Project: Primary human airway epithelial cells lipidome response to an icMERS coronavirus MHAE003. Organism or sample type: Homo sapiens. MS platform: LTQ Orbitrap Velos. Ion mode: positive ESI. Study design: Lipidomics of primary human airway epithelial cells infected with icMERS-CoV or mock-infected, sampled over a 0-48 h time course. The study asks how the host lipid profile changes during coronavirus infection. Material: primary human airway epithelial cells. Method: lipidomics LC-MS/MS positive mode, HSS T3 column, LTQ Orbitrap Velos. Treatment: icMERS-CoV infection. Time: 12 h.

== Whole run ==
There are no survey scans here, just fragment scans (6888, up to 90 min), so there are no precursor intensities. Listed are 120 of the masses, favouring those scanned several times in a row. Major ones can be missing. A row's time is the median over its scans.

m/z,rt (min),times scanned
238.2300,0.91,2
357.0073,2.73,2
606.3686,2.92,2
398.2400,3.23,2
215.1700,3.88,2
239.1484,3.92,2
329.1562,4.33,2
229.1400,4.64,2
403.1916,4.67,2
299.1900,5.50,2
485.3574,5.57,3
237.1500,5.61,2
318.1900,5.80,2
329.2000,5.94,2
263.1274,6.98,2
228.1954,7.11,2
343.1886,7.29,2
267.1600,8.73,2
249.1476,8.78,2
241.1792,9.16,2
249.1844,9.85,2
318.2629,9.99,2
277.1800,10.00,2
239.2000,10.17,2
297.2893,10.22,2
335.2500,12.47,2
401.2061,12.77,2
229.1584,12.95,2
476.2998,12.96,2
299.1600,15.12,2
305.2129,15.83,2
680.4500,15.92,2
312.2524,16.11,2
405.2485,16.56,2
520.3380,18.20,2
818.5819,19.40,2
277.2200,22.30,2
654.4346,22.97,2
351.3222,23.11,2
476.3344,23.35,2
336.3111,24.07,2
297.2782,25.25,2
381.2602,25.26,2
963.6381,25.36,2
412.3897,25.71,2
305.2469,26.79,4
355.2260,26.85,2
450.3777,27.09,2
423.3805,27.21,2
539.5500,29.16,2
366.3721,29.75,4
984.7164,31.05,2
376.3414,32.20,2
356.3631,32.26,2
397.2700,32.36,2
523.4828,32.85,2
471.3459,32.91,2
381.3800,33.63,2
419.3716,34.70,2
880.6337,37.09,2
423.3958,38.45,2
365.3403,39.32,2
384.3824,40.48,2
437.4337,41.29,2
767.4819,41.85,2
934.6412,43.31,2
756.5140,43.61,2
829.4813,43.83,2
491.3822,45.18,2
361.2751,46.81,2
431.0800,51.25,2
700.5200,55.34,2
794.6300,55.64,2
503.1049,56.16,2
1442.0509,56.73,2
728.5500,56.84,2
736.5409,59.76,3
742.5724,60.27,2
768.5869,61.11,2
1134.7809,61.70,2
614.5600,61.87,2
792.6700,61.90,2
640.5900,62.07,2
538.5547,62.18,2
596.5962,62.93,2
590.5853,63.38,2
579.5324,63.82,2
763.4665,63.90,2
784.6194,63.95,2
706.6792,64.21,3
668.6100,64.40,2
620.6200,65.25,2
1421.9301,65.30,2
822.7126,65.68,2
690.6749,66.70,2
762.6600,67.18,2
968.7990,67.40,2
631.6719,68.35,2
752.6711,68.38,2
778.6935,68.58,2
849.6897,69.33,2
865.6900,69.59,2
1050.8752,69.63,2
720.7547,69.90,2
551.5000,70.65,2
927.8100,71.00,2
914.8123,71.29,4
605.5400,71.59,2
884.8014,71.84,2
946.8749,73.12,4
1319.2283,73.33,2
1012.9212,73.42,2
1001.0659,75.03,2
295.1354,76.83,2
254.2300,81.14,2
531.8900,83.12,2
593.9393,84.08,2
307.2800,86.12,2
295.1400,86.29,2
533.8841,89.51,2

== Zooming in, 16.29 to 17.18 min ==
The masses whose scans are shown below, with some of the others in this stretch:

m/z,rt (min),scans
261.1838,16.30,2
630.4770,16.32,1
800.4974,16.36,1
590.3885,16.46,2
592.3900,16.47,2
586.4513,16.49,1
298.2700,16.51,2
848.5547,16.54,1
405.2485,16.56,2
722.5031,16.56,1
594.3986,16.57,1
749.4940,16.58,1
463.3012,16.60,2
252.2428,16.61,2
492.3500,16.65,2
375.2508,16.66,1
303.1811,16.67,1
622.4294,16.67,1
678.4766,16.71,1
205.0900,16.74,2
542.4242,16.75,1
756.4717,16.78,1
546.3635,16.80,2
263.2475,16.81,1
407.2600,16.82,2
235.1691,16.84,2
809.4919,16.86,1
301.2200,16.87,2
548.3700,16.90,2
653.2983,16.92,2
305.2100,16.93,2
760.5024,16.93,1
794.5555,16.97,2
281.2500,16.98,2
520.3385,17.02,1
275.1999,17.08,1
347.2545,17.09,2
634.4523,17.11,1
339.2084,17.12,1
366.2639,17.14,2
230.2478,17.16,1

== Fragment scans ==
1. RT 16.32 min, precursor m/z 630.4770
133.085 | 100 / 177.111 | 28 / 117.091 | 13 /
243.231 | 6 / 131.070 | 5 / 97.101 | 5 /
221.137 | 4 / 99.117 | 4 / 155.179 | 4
C31H68NO11+; most likely C31H64O11 as [M+NH4]+. No structure assigned. Estimated probability 0.96.
Possible structures for C31H64O11 [M+NH4]+ (probability): 0.48 CCCCCCCCCCCOCCOCCOCCOCCOCCOCCOCCOCCOCCOCCO; 0.05 CCCCCC(CCCCC)OCCOCCOCCOCCOCCOCCOCCOCCOCCOCCO; 0.47 none of these
Annotated peaks: 243.231 = C15H31O2+; 221.137 = C10H21O5+; 177.111 = C8H17O4+; 155.179 = C11H23+; 133.085 = C6H13O3+; 131.070 = C6H11O3+; 117.091 = C6H13O2+; 99.117 = C7H15+; 97.101 = C7H13+

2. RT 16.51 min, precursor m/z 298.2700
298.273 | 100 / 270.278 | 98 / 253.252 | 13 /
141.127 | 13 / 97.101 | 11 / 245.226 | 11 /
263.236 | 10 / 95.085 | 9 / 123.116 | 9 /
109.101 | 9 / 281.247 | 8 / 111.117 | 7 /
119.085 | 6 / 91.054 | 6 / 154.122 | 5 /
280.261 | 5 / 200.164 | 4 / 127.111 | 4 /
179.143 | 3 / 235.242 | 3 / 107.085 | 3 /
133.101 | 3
Fragments with one fitting formula: 97.101 C7H13+, 95.085 C7H11+, 91.054 C7H7+. No formula scored well. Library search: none.

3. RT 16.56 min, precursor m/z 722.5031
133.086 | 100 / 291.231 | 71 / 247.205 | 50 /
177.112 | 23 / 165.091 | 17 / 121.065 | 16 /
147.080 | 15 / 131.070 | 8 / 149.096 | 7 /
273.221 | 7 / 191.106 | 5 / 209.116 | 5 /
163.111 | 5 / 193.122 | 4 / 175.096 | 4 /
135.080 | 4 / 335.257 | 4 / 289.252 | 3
Tentatively CCCCCCCCCc1ccc(OCCOCCOCCOCCOCCOCCOCCOCCOCCOCCOCCO)cc1 or a related isomer (C37H68O12, [M+NH4]+). Estimated probability 0.53.
Possible structures for C37H68O12 [M+NH4]+ (probability): 0.39 CCCCCCCCCc1ccc(OCCOCCOCCOCCOCCOCCOCCOCCOCCOCCOCCO)cc1; 0.05 CCCCCCC(C)(C)c1ccc(OCCOCCOCCOCCOCCOCCOCCOCCOCCOCCOCCO)cc1; 0.05 CCC(C)CCC(CC)c1ccc(OCCOCCOCCOCCOCCOCCOCCOCCOCCOCCOCCO)cc1; 0.04 CCCCCC(C)(CC)c1ccc(OCCOCCOCCOCCOCCOCCOCCOCCOCCOCCOCCO)cc1; 0.47 none of these
Annotated peaks: 291.231 = C19H31O2+; 273.221 = C19H29O+; 247.205 = C17H27O+; 209.116 = C12H17O3+; 193.122 = C12H17O2+; 191.106 = C12H15O2+; 177.112 = C8H17O4+; 175.096 = C8H15O4+; 165.091 = C10H13O2+; 163.111 = C11H15O+; 149.096 = C10H13O+; 147.080 = C10H11O+; 135.080 = C9H11O+; 133.086 = C6H13O3+; 131.070 = C6H11O3+; 121.065 = C8H9O+

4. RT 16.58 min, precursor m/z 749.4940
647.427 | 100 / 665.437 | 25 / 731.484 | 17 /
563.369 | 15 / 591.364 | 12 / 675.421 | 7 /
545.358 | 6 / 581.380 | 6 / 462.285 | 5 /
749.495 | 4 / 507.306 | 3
Precursor loses H2O to 731.484. Candidate ion formulas, none certain: C46H69O8+ 0.58; C44H70NaO8+ 0.24; C41H69N2O10+ 0.15. The first would be C46H68O8 as [M+H]+. Assuming C46H69O8+: fragments: 731.484 C46H67O7+, 675.421 C42H59O7+, 665.437 C41H61O7+, 647.427 C41H59O6+, 591.364 C37H51O6+, 581.380 C36H53O6+, 563.369 C36H51O5+, 545.358 C36H49O4+. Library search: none.

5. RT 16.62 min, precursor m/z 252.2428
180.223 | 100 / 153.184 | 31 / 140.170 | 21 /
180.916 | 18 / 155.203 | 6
The ion is C15H30N3+. This scan alone may not settle the call. Much of the strong signal is not assigned to this ion.

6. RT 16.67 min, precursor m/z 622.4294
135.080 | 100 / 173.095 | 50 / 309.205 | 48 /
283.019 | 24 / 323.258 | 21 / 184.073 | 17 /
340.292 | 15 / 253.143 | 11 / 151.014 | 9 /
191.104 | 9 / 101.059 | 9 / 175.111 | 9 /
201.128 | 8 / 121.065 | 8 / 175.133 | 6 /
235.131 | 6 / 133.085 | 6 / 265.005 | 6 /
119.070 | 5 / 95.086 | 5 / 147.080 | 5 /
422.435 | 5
C35H60NO8+; most likely C35H56O8 as [M+NH4]+. No structure assigned. Estimated probability 0.88.
Annotated peaks: 422.435 = C28H56NO+; 323.258 = C20H35O3+; 309.205 = C18H29O4+; 253.143 = C14H21O4+; 201.128 = C14H17O+; 175.133 = C9H19O3+; 175.111 = C12H15O+; 173.095 = C12H13O+; 147.080 = C10H11O+; 135.080 = C9H11O+; 121.065 = C8H9O+; 119.070 = C5H11O3+; 101.059 = C5H9O2+; 95.086 = C7H11+

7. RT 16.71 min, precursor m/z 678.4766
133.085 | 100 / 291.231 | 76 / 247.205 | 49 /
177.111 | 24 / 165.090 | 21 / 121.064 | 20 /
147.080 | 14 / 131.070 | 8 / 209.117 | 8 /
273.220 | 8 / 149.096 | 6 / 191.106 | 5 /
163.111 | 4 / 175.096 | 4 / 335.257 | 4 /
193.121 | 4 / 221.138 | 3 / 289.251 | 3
Tentatively CCCCCCCCCc1ccc(OCCOCCOCCOCCOCCOCCOCCOCCOCCOCCO)cc1 or a related isomer (C35H64O11, [M+NH4]+). Estimated probability 0.53. Likely class: Phenol ethers.
Possible structures for C35H64O11 [M+NH4]+ (probability): 0.34 CCCCCCCCCc1ccc(OCCOCCOCCOCCOCCOCCOCCOCCOCCOCCO)cc1; 0.06 CC(C)CC(C)CC(C)c1ccc(OCCOCCOCCOCCOCCOCCOCCOCCOCCOCCO)cc1; 0.06 CCC(C)CCC(CC)c1ccc(OCCOCCOCCOCCOCCOCCOCCOCCOCCOCCO)cc1; 0.04 CCCCCCC(C)(C)c1ccc(OCCOCCOCCOCCOCCOCCOCCOCCOCCOCCO)cc1; 0.03 CC(C)CCCCCCc1ccc(OCCOCCOCCOCCOCCOCCOCCOCCOCCOCCO)cc1; 0.47 none of these
Annotated peaks: 291.231 = C19H31O2+; 273.220 = C19H29O+; 247.205 = C17H27O+; 209.117 = C12H17O3+; 191.106 = C12H15O2+; 177.111 = C8H17O4+; 175.096 = C8H15O4+; 165.090 = C10H13O2+; 163.111 = C11H15O+; 149.096 = C10H13O+; 147.080 = C10H11O+; 133.085 = C6H13O3+; 131.070 = C6H11O3+; 121.064 = C8H9O+

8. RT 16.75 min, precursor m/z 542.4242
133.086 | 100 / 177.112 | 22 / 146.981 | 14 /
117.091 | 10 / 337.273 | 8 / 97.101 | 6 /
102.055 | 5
Fragments with one fitting formula: 102.055 C4H8NO2+, 97.101 C7H13+. No formula scored well. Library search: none.

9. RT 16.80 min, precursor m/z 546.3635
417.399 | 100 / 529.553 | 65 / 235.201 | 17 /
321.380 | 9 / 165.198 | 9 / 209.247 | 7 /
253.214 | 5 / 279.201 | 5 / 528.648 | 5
The ion is C28H52NO9+. This scan alone may not settle the call. Much of the strong signal is not assigned to this ion.

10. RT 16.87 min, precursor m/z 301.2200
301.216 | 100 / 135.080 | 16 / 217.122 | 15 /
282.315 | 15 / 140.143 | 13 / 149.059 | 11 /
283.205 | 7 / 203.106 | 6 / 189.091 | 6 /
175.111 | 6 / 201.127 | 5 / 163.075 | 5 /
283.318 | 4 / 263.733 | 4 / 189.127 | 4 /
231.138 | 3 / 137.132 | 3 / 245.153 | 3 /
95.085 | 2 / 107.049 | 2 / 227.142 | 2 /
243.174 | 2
Fragments with one fitting formula: 137.132 C10H17+, 95.085 C7H11+. No formula scored well. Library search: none.

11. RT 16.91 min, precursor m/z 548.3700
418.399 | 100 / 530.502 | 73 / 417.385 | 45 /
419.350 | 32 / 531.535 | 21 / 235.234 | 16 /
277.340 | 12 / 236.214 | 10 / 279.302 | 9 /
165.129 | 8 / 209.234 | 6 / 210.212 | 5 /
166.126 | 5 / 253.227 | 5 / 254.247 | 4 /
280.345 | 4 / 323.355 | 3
Ion formula probably C28H55NO7P+. This scan alone may not settle the call.

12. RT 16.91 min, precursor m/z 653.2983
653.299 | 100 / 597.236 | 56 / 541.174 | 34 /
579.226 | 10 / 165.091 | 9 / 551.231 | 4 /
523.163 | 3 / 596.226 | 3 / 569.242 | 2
Precursor loses C4H8 to 597.236. Candidate ion formulas, none certain: C29H49O16+ 0.86. The first would be C29H48O16 as [M+H]+. Assuming C29H49O16+: assigned ions: 597.236 C25H41O16+, 579.226 C25H39O15+, 569.242 C24H41O15+, 551.231 C24H39O14+, 541.174 C21H33O16+, 523.163 C21H31O15+, 165.091 C10H13O2+. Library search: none.

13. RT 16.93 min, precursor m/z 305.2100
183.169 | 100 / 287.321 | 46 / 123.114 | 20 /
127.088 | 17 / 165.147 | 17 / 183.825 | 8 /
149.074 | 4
The ion is C19H29O3+. This scan alone may not settle the call. Much of the strong signal is not assigned to this ion.

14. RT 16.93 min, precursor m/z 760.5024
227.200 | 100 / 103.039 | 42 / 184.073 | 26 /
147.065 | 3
Tentatively CCCCCCCCCCCC(=O)OCCOCCOCCOCCOCCOCCOCCOCCOCCOCCOCCOCC(=O)O or a related isomer (C36H70O15, [M+NH4]+). Estimated probability 0.57.
Annotated peaks: 227.200 = C14H27O2+; 103.039 = C4H7O3+

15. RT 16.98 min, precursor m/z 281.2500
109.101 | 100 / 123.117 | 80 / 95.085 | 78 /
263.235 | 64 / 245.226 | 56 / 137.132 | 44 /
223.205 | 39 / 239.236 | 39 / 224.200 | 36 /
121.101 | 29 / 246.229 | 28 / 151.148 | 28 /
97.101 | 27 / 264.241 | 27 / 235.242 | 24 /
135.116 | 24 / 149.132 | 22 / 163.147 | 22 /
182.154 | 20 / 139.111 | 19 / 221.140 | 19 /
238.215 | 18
No formula scored well. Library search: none.

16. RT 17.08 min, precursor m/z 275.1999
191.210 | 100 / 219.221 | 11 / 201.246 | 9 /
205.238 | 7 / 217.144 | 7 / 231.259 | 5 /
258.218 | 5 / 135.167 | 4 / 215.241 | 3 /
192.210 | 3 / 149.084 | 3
Ion formula probably C18H27O2+. This scan alone may not settle the call. Much of the strong signal is not assigned to this ion.

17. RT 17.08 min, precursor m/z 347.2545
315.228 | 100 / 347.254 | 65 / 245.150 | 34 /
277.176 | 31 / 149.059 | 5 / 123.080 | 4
Precursor loses CH4O to 315.228. Candidate ion formulas, none certain: C17H35N2O5+ 0.17. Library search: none.

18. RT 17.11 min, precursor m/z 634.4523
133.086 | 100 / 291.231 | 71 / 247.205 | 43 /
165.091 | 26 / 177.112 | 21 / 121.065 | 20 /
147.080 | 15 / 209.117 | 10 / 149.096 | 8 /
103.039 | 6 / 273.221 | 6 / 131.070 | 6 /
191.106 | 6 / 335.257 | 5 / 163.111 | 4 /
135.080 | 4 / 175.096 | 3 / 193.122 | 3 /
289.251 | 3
[M+NH4]+ of C33H60O10; best candidate, uncertain: Nonoxynol-9, CCCCCCCCCc1ccc(OCCOCCOCCOCCOCCOCCOCCOCCOCCO)cc1. Estimated probability 0.66.
Possible structures for C33H60O10 [M+NH4]+ (probability): 0.66 Nonoxynol-9, CCCCCCCCCc1ccc(OCCOCCOCCOCCOCCOCCOCCOCCOCCO)cc1; 0.06 CCC(C)CC(C)(CC)c1ccc(OCCOCCOCCOCCOCCOCCOCCOCCOCCO)cc1; 0.05 CCC(C)CCC(CC)c1ccc(OCCOCCOCCOCCOCCOCCOCCOCCOCCO)cc1; 0.04 CCCCCCC(C)(C)c1ccc(OCCOCCOCCOCCOCCOCCOCCOCCOCCO)cc1; 0.19 none of these
Annotated peaks: 335.257 = C21H35O3+; 291.231 = C19H31O2+; 273.221 = C19H29O+; 247.205 = C17H27O+; 209.117 = C12H17O3+; 191.106 = C12H15O2+; 177.112 = C8H17O4+; 165.091 = C10H13O2+; 163.111 = C11H15O+; 149.096 = C10H13O+; 147.080 = C10H11O+; 133.086 = C6H13O3+; 131.070 = C6H11O3+; 121.065 = C8H9O+; 103.039 = C4H7O3+

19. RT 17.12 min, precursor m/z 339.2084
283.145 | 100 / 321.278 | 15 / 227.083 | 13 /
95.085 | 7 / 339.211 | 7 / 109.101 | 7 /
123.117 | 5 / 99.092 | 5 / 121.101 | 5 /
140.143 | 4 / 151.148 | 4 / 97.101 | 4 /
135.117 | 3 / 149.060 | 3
Precursor loses C4H8 to 283.145. Fragments with one fitting formula: 123.117 C9H15+, 109.101 C8H13+, 99.092 C5H11N2+, 95.085 C7H11+. No formula scored well. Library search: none.

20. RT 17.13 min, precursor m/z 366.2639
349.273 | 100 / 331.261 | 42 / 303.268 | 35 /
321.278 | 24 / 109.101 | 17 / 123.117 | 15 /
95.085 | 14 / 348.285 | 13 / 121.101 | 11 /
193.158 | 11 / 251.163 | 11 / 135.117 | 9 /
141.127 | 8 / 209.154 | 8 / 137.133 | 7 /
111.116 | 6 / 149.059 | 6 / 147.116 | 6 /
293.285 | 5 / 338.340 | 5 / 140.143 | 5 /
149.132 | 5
Ion formula probably C21H36NO4+. This scan alone may not settle the call.

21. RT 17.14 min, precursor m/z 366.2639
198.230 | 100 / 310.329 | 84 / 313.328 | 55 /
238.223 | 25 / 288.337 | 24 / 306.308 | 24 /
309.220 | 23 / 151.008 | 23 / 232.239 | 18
Ion formula probably C21H36NO4+. This scan alone may not settle the call. Much of the strong signal is not assigned to this ion.

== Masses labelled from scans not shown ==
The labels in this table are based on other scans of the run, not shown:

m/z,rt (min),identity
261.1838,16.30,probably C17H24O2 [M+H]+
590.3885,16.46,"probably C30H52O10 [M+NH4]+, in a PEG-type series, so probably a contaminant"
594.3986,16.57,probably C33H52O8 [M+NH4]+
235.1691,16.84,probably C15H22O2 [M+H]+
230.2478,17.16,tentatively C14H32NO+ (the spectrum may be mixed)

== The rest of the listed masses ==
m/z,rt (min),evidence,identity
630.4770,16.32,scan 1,probably C31H64O11 [M+NH4]+
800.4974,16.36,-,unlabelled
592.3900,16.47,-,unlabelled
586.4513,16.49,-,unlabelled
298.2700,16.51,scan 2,unlabelled
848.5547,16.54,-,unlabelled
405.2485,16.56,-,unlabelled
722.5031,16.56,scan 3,"tentatively CCCCCCCCCc1ccc(OCCOCCOCCOCCOCCOCCOCCOCCOCCOCCOCCO)cc1 or an isomer, C37H68O12 [M+NH4]+, usually a lab contaminant"
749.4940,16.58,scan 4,unlabelled
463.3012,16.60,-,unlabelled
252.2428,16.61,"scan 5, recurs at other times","probably C15H30N3+ (the spectrum may be mixed) (perhaps background, or a peak's tail)"
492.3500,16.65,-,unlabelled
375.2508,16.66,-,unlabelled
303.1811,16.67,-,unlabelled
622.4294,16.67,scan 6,probably C35H56O8 [M+NH4]+
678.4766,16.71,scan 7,"tentatively CCCCCCCCCc1ccc(OCCOCCOCCOCCOCCOCCOCCOCCOCCOCCO)cc1 or an isomer, C35H64O11 [M+NH4]+, usually a lab contaminant"
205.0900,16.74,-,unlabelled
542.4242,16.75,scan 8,unlabelled
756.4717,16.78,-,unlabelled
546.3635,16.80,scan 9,"probably C28H52NO9+ (the spectrum may be mixed), in a PEG-type series, so probably a contaminant"
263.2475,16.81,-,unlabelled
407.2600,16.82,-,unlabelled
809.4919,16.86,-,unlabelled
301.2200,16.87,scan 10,unlabelled
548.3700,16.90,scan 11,tentatively C28H55NO7P+
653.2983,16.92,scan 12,unlabelled
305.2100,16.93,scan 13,probably C19H29O3+ (the spectrum may be mixed)
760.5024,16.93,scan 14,"tentatively CCCCCCCCCCCC(=O)OCCOCCOCCOCCOCCOCCOCCOCCOCCOCCOCCOCC(=O)O or an isomer, C36H70O15 [M+NH4]+, usually a lab contaminant"
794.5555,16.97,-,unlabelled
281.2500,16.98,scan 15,unlabelled
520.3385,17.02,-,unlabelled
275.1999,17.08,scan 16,tentatively C18H27O2+ (the spectrum may be mixed)
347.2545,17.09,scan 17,unlabelled
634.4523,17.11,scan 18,"tentatively Nonoxynol-9, C33H60O10 [M+NH4]+, usually a lab contaminant"
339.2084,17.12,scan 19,unlabelled
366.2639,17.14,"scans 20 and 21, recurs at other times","tentatively C21H36NO4+ (perhaps background, or a peak's tail)"